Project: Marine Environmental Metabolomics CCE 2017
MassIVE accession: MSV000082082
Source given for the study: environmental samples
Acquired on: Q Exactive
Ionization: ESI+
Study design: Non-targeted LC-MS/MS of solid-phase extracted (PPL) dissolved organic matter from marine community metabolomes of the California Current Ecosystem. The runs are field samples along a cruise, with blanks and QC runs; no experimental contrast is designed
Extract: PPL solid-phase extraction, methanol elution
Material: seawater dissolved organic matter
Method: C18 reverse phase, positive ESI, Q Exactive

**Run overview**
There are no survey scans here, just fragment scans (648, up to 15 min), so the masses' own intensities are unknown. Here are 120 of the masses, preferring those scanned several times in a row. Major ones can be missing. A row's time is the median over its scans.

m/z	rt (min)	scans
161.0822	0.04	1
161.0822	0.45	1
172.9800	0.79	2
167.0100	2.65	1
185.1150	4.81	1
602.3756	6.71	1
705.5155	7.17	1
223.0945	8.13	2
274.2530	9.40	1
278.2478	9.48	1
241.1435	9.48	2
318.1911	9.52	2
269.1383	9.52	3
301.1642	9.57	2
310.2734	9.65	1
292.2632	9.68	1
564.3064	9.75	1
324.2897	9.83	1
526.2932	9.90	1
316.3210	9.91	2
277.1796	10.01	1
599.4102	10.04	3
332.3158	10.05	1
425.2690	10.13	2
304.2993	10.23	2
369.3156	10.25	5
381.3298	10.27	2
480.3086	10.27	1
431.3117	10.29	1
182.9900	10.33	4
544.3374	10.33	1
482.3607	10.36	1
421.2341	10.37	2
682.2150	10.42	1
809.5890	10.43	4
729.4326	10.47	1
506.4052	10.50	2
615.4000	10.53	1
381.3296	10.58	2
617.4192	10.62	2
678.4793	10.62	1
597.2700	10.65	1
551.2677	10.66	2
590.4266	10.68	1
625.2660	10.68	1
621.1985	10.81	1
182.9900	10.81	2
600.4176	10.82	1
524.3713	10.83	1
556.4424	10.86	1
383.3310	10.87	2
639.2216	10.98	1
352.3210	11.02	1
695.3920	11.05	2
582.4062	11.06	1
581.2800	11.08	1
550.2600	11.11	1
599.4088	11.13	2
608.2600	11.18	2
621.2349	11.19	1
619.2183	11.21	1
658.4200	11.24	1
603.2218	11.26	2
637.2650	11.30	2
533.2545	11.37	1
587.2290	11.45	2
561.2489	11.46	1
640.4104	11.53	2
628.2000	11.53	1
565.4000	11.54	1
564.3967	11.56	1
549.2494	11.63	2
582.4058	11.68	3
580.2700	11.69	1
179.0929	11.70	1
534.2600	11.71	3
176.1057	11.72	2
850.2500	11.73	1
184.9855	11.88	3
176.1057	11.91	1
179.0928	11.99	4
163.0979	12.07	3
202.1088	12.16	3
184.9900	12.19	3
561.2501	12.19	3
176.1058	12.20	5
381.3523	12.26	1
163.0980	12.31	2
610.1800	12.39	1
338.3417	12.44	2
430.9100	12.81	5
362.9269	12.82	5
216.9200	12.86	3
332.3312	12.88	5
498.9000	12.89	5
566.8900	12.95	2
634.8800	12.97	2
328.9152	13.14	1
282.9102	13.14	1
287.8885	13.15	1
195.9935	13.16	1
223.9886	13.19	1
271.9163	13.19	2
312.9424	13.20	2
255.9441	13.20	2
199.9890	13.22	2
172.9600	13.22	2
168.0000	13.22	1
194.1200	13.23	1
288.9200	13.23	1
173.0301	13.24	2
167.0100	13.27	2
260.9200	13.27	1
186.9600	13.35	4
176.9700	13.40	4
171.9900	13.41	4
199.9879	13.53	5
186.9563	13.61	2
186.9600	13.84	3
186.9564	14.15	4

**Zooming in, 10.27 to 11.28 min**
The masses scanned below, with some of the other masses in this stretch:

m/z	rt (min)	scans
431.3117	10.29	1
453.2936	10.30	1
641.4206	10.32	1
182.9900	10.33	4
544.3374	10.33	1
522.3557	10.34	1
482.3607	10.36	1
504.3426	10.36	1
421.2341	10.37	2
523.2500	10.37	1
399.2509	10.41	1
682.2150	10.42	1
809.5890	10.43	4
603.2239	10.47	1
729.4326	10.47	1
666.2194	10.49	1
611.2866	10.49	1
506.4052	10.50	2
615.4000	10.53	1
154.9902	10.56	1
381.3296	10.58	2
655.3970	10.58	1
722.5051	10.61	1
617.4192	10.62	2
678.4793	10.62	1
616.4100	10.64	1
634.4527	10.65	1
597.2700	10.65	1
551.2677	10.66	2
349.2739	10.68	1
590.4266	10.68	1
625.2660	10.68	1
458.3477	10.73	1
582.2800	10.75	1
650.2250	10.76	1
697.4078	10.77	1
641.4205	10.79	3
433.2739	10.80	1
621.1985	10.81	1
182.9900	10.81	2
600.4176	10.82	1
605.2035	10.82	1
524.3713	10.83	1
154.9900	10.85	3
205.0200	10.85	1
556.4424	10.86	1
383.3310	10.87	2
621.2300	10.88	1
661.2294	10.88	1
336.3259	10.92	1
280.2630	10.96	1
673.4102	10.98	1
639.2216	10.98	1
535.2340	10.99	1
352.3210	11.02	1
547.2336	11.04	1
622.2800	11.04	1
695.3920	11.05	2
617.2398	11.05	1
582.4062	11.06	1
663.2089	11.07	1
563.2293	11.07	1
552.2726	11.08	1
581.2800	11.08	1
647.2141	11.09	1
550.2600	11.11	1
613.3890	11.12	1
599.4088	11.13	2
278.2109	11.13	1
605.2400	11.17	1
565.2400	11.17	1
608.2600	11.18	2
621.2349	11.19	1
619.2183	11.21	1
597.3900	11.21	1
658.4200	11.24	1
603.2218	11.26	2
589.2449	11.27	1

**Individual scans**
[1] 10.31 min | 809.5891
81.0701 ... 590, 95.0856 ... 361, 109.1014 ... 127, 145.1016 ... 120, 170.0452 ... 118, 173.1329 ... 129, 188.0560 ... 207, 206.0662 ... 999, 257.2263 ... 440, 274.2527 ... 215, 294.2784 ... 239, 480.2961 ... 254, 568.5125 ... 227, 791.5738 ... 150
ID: Fragments with one fitting formula: 173.1329 C13H17+, 170.0452 C7H8NO4+, 145.1016 C11H13+, 109.1014 C8H13+, 95.0856 C7H11+, 81.0701 C6H9+.

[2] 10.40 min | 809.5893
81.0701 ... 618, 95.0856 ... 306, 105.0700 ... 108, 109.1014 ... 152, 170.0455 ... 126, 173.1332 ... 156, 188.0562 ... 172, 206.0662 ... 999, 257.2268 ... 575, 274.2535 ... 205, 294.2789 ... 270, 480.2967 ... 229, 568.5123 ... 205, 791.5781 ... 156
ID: Neutral losses: H2O to 791.5781. Fragments with one fitting formula: 109.1014 C8H13+, 105.0700 C8H9+, 95.0856 C7H11+, 81.0701 C6H9+.

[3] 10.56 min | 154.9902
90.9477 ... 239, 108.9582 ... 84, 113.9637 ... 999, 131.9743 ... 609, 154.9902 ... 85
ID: Reads as inorganic or metal-containing ion.

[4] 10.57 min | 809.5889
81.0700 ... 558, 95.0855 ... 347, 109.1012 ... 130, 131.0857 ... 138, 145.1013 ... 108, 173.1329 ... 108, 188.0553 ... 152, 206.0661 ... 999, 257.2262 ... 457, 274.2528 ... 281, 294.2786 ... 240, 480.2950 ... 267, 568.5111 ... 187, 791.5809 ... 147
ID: Fragments with one fitting formula: 173.1329 C13H17+, 145.1013 C11H13+, 131.0857 C10H11+, 109.1012 C8H13+, 95.0855 C7H11+, 81.0700 C6H9+.

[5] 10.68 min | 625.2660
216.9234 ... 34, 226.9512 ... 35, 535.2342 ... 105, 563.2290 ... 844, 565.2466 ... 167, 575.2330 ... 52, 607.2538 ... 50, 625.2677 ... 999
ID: Best ion formula, uncertain: C35H37N4O7+.
Peak formulas, by exact mass:
625.2677 = C35H37N4O7+ (precursor)
607.2538 = C35H35N4O6+
563.2290 = C33H31N4O5+
535.2342 = C32H31N4O4+

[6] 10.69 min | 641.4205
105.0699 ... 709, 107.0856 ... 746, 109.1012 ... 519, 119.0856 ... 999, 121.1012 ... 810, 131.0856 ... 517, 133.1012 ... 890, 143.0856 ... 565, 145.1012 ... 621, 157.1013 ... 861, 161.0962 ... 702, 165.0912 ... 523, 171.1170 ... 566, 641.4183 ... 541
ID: Ion C42H57O5+, likely [M+H]+ of C42H56O5; structure open.
Peak formulas, by exact mass:
641.4183 = C42H57O5+ (precursor)
171.1170 = C13H15+
165.0912 = C10H13O2+
161.0962 = C11H13O+
157.1013 = C12H13+
145.1012 = C11H13+
143.0856 = C11H11+
133.1012 = C10H13+
131.0856 = C10H11+
121.1012 = C9H13+
119.0856 = C9H11+
109.1012 = C8H13+
107.0856 = C8H11+
105.0699 = C8H9+

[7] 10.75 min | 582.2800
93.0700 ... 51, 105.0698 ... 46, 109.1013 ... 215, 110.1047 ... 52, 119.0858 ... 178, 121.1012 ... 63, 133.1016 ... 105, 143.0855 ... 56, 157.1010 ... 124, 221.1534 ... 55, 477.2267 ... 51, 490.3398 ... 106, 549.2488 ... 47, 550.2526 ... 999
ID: Neutral losses: CH4O to 550.2526. Fragments with one fitting formula: 157.1010 C12H13+, 143.0855 C11H11+, 133.1016 C10H13+, 121.1012 C9H13+, 119.0858 C9H11+, 109.1013 C8H13+, 93.0700 C7H9+.

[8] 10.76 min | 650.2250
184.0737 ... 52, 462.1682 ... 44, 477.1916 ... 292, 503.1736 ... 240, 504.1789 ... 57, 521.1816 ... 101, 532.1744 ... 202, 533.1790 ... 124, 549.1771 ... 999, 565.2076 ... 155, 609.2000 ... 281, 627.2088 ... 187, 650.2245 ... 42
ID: Neutral losses: C5H7NO3 to 521.1816.

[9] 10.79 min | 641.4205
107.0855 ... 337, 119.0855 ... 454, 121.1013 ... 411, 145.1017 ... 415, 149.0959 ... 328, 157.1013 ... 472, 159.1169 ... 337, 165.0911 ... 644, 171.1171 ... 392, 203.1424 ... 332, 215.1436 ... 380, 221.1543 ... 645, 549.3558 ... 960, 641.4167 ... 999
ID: Ion formula C42H57O5+; adduct and structure open. Class: Prenol lipids.
Chance of each structure for C42H58O6 [M+H-H2O]+:
Fucoxanthin, CC(=O)OC1CC(C)(C)C(=C=CC(C)=CC=CC(C)=CC=CC=C(C)C=CC=C(C)C(=O)CC23OC2(C)CC(O)CC3(C)C)C(C)(O)C1 (23%)
something else (77%)
Peak formulas, by exact mass:
641.4167 = C42H57O5+ (precursor)
221.1543 = C14H21O2+
215.1436 = C15H19O+
203.1424 = C14H19O+
171.1171 = C13H15+
165.0911 = C10H13O2+
159.1169 = C12H15+
157.1013 = C12H13+
149.0959 = C10H13O+
145.1017 = C11H13+
121.1013 = C9H13+
119.0855 = C9H11+
107.0855 = C8H11+

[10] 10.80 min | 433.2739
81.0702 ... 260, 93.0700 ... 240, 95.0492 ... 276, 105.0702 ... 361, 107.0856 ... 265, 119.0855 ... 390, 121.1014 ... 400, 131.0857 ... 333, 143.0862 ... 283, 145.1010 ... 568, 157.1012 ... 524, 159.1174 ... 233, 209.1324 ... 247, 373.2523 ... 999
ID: Best ion formula, uncertain: C29H37O3+.
Peak formulas, by exact mass:
373.2523 = C27H33O+
209.1324 = C16H17+
159.1174 = C12H15+
157.1012 = C12H13+
145.1010 = C11H13+
143.0862 = C11H11+
131.0857 = C10H11+
121.1014 = C9H13+
119.0855 = C9H11+
107.0856 = C8H11+
105.0702 = C8H9+
95.0492 = C6H7O+
93.0700 = C7H9+
81.0702 = C6H9+

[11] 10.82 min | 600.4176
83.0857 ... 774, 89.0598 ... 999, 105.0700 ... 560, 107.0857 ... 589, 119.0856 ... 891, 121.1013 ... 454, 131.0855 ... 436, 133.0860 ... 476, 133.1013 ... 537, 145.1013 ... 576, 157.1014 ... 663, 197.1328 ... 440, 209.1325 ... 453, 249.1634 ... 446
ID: Fragments with one fitting formula: 157.1014 C12H13+, 145.1013 C11H13+, 133.1013 C10H13+, 133.0860 C6H13O3+, 131.0855 C10H11+, 121.1013 C9H13+, 119.0856 C9H11+, 107.0857 C8H11+, 105.0700 C8H9+, 89.0598 C4H9O2+, 83.0857 C6H11+.

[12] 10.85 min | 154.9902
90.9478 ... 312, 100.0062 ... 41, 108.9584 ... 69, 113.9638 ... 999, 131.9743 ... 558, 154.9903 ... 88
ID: Reads as inorganic or metal-containing ion.

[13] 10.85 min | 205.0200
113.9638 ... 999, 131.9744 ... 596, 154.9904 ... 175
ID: Reads as inorganic or metal-containing ion.

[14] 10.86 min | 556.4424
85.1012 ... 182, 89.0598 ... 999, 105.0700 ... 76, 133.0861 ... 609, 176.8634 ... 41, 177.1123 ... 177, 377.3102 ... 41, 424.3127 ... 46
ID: Tentatively Octaethylene glycol monododecyl ether, CCCCCCCCCCCCOCCOCCOCCOCCOCCOCCOCCOCCO or a related isomer (C28H58O9, [M+NH4]+). Class: Organooxygen compounds.
Peak formulas, by exact mass:
177.1123 = C8H17O4+
133.0861 = C6H13O3+
105.0700 = C8H9+
89.0598 = C4H9O2+
85.1012 = C6H13+

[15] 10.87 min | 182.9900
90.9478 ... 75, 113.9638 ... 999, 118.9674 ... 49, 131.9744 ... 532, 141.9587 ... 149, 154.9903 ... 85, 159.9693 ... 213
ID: Reads as inorganic or metal-containing ion.

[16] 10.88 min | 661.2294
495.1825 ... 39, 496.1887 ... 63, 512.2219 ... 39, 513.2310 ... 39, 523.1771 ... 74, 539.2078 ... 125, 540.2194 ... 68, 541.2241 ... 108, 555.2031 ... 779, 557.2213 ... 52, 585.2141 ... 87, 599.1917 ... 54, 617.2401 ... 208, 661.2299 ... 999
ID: Best ion formula, uncertain: C37H33N4O8+.
Peak formulas, by exact mass:
661.2299 = C37H33N4O8+ (precursor)
617.2401 = C36H33N4O6+
599.1917 = C35H27N4O6+
585.2141 = C35H29N4O5+
512.2219 = C35H30NO3+
495.1825 = C32H23N4O2+

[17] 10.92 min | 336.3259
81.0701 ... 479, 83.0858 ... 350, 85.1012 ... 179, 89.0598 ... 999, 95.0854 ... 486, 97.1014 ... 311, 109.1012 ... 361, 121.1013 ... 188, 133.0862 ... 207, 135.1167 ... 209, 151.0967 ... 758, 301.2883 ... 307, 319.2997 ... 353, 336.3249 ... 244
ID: Best ion formula, uncertain: C22H42NO+.
Peak formulas, by exact mass:
336.3249 = C22H42NO+ (precursor)
319.2997 = C22H39O+
301.2883 = C22H37+
135.1167 = C10H15+
121.1013 = C9H13+
109.1012 = C8H13+
97.1014 = C7H13+
95.0854 = C7H11+
85.1012 = C6H13+
83.0858 = C6H11+
81.0701 = C6H9+

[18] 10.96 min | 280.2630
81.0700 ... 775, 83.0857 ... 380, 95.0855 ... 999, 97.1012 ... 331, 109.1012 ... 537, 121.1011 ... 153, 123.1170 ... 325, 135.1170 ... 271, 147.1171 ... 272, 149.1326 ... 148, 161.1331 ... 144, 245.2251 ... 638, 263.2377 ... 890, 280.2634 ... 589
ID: Probably FA 18:2 amide, C18H33NO, as [M+H]+.
Peak formulas, by exact mass:
280.2634 = C18H34NO+ (precursor)
263.2377 = C18H31O+
149.1326 = C11H17+
147.1171 = C11H15+
135.1170 = C10H15+
123.1170 = C9H15+
121.1011 = C9H13+
109.1012 = C8H13+
97.1012 = C7H13+
95.0855 = C7H11+
83.0857 = C6H11+
81.0700 = C6H9+

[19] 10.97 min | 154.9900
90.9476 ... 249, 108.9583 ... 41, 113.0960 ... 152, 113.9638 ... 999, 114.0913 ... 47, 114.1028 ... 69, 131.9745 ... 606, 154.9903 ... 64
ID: Reads as inorganic or metal-containing ion.

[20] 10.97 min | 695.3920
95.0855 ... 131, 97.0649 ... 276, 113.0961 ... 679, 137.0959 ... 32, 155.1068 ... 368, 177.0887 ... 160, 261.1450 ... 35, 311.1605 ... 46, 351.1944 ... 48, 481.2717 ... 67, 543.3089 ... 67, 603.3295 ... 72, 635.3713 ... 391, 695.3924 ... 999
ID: Ion C42H56NaO7+, likely [M+Na]+ of C42H56O7; structure open.
Peak formulas, by exact mass:
695.3924 = C42H56NaO7+ (precursor)
635.3713 = C40H52NaO5+
603.3295 = C35H48NaO7+
543.3089 = C33H44NaO5+
481.2717 = C31H38NaO3+
351.1944 = C21H28NaO3+
177.0887 = C9H14NaO2+
155.1068 = C9H15O2+
137.0959 = C9H13O+
113.0961 = C7H13O+
97.0649 = C6H9O+
95.0855 = C7H11+

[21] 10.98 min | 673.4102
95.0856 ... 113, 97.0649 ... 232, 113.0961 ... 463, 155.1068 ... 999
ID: Appears at about the same time as scan 20, and together they fit one molecule, C42H56O7, as [M+Na]+ there and [M+H]+ here. The ion is then C42H57O7+.
Peak formulas, by exact mass:
155.1068 = C9H15O2+
113.0961 = C7H13O+
97.0649 = C6H9O+
95.0856 = C7H11+

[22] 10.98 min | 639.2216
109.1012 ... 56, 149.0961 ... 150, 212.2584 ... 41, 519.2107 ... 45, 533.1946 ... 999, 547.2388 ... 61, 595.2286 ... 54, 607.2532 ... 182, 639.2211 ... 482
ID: Fragments with one fitting formula: 149.0961 C10H13O+, 109.1012 C8H13+.

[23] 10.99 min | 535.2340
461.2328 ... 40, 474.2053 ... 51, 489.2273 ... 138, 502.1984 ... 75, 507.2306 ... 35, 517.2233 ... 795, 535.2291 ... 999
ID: Neutral losses: H2O to 517.2233. Tentative formulas, best first: C31H35O8+, score 0.81; C26H40NaO8S+, score 0.12. If C31H35O8+: peaks explained: 517.2233 C31H33O7+, 489.2273 C30H33O6+, 461.2328 C29H33O5+.

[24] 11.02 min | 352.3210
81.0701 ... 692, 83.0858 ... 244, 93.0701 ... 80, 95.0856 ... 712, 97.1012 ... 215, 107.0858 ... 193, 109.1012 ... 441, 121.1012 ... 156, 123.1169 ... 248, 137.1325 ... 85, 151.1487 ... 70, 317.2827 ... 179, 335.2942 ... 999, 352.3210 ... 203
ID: A weak lead: FA 22:3, C22H38O2, [M+NH4]+.
Peak formulas, by exact mass:
352.3210 = C22H42NO2+ (precursor)
335.2942 = C22H39O2+
151.1487 = C11H19+
137.1325 = C10H17+
123.1169 = C9H15+
121.1012 = C9H13+
109.1012 = C8H13+
107.0858 = C8H11+
97.1012 = C7H13+
95.0856 = C7H11+
93.0701 = C7H9+
83.0858 = C6H11+
81.0701 = C6H9+

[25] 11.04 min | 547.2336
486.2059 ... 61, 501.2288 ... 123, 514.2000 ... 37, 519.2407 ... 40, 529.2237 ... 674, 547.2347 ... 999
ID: Ion C33H31N4O4+, likely [M+H]+ of C33H30N4O4; structure open.
Chance of each structure for C33H30N4O4 [M+H]+:
C=CC1=C(C)c2cc3[nH]c(cc4nc5c6c7[nH]c(cc1n2)c(C)c7C(=O)OC6(O)C(=O)CCC5C4C)c(C)c3C=C (in silico) (11%)
something else (89%)
Peak formulas, by exact mass:
547.2347 = C33H31N4O4+ (precursor)
529.2237 = C33H29N4O3+
519.2407 = C32H31N4O3+
501.2288 = C32H29N4O2+

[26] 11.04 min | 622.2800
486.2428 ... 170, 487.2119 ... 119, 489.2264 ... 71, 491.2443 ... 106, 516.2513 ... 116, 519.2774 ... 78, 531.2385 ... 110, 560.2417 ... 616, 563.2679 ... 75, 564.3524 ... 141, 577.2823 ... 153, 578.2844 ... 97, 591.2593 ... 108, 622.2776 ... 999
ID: Tentative formulas, best first: C38H40NO7+, score 0.61. Top candidate: [M+H]+ of C38H39NO7. If C38H40NO7+: assigned product ions: 560.2417 C36H34NO5+, 531.2385 C32H35O7+, 491.2443 C30H35O6+, 489.2264 C30H33O6+, 487.2119 C30H31O6+, 486.2428 C34H32NO2+.

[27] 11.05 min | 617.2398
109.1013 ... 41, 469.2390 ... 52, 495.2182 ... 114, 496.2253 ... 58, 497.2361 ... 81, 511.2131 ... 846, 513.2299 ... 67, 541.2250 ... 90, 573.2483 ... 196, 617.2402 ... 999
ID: Best ion formula, uncertain: C36H33N4O6+.
Peak formulas, by exact mass:
617.2402 = C36H33N4O6+ (precursor)
573.2483 = C35H33N4O4+
513.2299 = C33H29N4O2+
109.1013 = C8H13+

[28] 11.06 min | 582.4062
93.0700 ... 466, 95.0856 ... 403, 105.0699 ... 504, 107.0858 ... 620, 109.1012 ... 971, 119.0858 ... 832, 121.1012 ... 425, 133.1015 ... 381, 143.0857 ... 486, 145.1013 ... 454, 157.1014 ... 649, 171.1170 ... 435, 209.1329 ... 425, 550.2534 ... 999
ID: Fragments with one fitting formula: 171.1170 C13H15+, 157.1014 C12H13+, 145.1013 C11H13+, 143.0857 C11H11+, 133.1015 C10H13+, 121.1012 C9H13+, 119.0858 C9H11+, 109.1012 C8H13+, 107.0858 C8H11+, 105.0699 C8H9+, 95.0856 C7H11+, 93.0700 C7H9+.

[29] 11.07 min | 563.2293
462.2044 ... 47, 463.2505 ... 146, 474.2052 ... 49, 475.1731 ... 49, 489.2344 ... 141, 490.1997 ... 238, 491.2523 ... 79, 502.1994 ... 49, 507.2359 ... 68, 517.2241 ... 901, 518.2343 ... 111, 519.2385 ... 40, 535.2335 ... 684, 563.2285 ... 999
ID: Neutral losses: CO to 535.2335, CH2O2 to 517.2241.

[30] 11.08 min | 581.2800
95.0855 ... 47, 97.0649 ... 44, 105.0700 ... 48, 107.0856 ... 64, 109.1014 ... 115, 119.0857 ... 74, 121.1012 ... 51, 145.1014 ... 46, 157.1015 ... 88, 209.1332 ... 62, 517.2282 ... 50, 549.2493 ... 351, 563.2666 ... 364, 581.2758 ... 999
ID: Fragments with one fitting formula: 157.1015 C12H13+, 145.1014 C11H13+, 121.1012 C9H13+, 119.0857 C9H11+, 109.1014 C8H13+, 107.0856 C8H11+, 105.0700 C8H9+, 97.0649 C6H9O+, 95.0855 C7H11+.

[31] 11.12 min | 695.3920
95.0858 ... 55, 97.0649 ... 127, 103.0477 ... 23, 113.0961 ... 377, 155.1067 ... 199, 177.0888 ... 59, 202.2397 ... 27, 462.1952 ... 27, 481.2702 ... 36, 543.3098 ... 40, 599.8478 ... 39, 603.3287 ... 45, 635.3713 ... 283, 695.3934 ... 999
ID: Ion C42H56NaO7+, likely [M+Na]+ of C42H56O7; structure open.
Peak formulas, by exact mass:
695.3934 = C42H56NaO7+ (precursor)
635.3713 = C40H52NaO5+
603.3287 = C35H48NaO7+
481.2702 = C31H38NaO3+
177.0888 = C9H14NaO2+
155.1067 = C9H15O2+
113.0961 = C7H13O+
97.0649 = C6H9O+
95.0858 = C7H11+

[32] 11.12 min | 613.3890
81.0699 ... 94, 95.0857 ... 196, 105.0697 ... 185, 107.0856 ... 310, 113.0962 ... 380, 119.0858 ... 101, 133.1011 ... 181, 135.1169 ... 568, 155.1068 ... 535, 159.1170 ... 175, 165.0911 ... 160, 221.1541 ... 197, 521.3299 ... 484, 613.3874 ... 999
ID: Ion C40H53O5+, likely [M+H]+ of C40H52O5; structure open. This scan alone may not settle the call.
Chance of each structure for C40H52O5 [M+H]+:
CC(=O)CC1CC(C)C(C)(CC(=O)C(C)=CC=CC(C)=CC=CC=C(C)C=CC=C(C)C#CC2=C(C)C(=O)C(O)CC2(C)C)O1 (in silico) (14%)
something else (86%)
Peak formulas, by exact mass:
613.3874 = C40H53O5+ (precursor)
221.1541 = C14H21O2+
165.0911 = C10H13O2+
159.1170 = C12H15+
155.1068 = C9H15O2+
135.1169 = C10H15+
133.1011 = C10H13+
119.0858 = C9H11+
113.0962 = C7H13O+
107.0856 = C8H11+
105.0697 = C8H9+
95.0857 = C7H11+
81.0699 = C6H9+

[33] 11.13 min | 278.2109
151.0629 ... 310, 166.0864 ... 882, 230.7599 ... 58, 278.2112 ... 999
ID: Tentatively 2-Ethylhexyl 4-(dimethylamino)benzoate, CCCCC(CC)COC(=O)c1ccc(N(C)C)cc1 or a related isomer (C17H27NO2, [M+H]+).
Chance of each structure for C17H27NO2 [M+H]+:
2-Ethylhexyl 4-(dimethylamino)benzoate, CCCCC(CC)COC(=O)c1ccc(N(C)C)cc1 (44%)
something else (56%)
Peak formulas, by exact mass:
278.2112 = C17H28NO2+ (precursor)
166.0864 = C9H12NO2+
151.0629 = C8H9NO2+•

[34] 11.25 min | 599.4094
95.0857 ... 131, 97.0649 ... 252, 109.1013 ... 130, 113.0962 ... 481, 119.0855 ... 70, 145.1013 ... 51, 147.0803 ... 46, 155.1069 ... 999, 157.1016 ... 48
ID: Best ion formula, uncertain: C40H55O4+.
Peak formulas, by exact mass:
157.1016 = C12H13+
155.1069 = C9H15O2+
147.0803 = C10H11O+
145.1013 = C11H13+
119.0855 = C9H11+
113.0962 = C7H13O+
109.1013 = C8H13+
97.0649 = C6H9O+
95.0857 = C7H11+

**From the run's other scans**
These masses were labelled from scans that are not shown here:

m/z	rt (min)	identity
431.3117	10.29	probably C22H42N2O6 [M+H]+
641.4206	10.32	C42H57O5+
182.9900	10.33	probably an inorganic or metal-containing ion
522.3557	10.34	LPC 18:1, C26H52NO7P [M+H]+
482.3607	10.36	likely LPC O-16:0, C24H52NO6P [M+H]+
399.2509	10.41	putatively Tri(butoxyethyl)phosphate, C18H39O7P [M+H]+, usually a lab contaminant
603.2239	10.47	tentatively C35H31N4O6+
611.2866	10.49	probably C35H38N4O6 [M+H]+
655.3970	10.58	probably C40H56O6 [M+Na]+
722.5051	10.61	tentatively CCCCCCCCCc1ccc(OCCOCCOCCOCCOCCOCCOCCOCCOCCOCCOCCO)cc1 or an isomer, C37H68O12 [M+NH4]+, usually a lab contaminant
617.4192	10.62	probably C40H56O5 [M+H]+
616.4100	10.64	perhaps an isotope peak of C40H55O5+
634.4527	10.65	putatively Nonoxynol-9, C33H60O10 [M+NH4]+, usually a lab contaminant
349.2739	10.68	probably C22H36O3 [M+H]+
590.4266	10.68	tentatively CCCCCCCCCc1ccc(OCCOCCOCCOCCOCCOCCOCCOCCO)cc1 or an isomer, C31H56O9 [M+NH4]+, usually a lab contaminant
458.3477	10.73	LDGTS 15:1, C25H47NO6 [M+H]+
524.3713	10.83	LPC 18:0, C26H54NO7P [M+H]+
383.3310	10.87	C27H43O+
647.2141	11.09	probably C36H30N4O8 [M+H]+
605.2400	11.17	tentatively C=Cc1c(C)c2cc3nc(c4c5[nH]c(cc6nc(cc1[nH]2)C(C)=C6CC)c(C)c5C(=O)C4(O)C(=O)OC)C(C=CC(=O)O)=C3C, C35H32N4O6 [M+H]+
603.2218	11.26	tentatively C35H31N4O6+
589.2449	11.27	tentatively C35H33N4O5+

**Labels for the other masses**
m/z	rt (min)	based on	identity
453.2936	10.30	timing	probably [M+Na]+ of the molecule that gives 431.3117 (C22H42N2O6)
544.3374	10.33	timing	probably [M+Na]+ of the molecule that gives 522.3557 (LPC 18:1)
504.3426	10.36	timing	probably [M+Na]+ of the molecule that gives 482.3607 (likely LPC O-16:0)
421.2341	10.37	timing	probably [M+Na]+ of the molecule that gives 399.2509 (putatively Tri(butoxyethyl)phosphate), usually a lab contaminant
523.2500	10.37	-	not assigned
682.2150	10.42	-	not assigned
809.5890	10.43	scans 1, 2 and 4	not assigned
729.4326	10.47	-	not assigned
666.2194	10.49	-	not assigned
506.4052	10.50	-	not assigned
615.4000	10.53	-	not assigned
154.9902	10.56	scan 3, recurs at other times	probably an inorganic or metal-containing ion (perhaps background, or a peak's tail)
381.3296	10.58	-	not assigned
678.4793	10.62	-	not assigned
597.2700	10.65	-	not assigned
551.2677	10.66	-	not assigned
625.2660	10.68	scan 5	tentatively C35H37N4O7+
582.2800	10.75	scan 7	not assigned
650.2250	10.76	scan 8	not assigned
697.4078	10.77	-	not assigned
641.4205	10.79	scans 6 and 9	probably C42H56O5 [M+H]+
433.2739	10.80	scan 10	tentatively C29H37O3+
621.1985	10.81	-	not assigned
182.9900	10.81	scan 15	probably an inorganic or metal-containing ion
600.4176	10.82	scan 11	not assigned
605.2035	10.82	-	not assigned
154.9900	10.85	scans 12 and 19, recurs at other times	probably an inorganic or metal-containing ion (perhaps background, or a peak's tail)
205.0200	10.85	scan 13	probably an inorganic or metal-containing ion
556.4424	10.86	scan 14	tentatively Octaethylene glycol monododecyl ether or an isomer, C28H58O9 [M+NH4]+, usually a lab contaminant
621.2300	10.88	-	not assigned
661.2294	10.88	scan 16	tentatively C37H33N4O8+
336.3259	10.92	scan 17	tentatively C22H42NO+
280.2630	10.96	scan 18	likely FA 18:2 amide, C18H33NO [M+H]+
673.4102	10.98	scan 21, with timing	probably [M+H]+ of the molecule that gives 695.3920 (C42H56O7)
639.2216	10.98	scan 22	not assigned
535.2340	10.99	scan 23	not assigned
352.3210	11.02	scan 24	tentatively FA 22:3, C22H38O2 [M+NH4]+
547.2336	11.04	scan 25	probably C33H30N4O4 [M+H]+
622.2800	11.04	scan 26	not assigned
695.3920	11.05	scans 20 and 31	probably C42H56O7 [M+Na]+
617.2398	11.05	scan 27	tentatively C36H33N4O6+
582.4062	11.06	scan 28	not assigned
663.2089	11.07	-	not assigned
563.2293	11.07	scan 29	not assigned
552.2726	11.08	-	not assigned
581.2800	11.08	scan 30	not assigned
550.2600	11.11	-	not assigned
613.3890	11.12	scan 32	probably C40H52O5 [M+H]+
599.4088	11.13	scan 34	tentatively C40H55O4+
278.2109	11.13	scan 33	tentatively 2-Ethylhexyl 4-(dimethylamino)benzoate or an isomer, C17H27NO2 [M+H]+
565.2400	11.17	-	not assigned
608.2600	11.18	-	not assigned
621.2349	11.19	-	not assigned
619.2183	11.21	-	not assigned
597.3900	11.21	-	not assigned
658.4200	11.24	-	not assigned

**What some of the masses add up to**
- At 10.29 min, 2 masses probably come from one molecule, C22H42N2O6: 431.3117 [M+H]+ and 453.2936 [M+Na]+.
- At 10.34 min, 2 masses probably come from one molecule, LPC 18:1 (C26H52NO7P): 522.3557 [M+H]+ and 544.3374 [M+Na]+.
- At 10.36 min, 2 masses probably come from one molecule, likely LPC O-16:0 (C24H52NO6P): 482.3607 [M+H]+ and 504.3426 [M+Na]+.
- At 10.41 min, 2 masses probably come from one molecule, putatively Tri(butoxyethyl)phosphate (C18H39O7P), usually a lab contaminant: 399.2509 [M+H]+ and 421.2341 [M+Na]+.
- At 11.05 min, 2 masses probably come from one molecule, C42H56O7: 695.3920 [M+Na]+ and 673.4102 [M+H]+.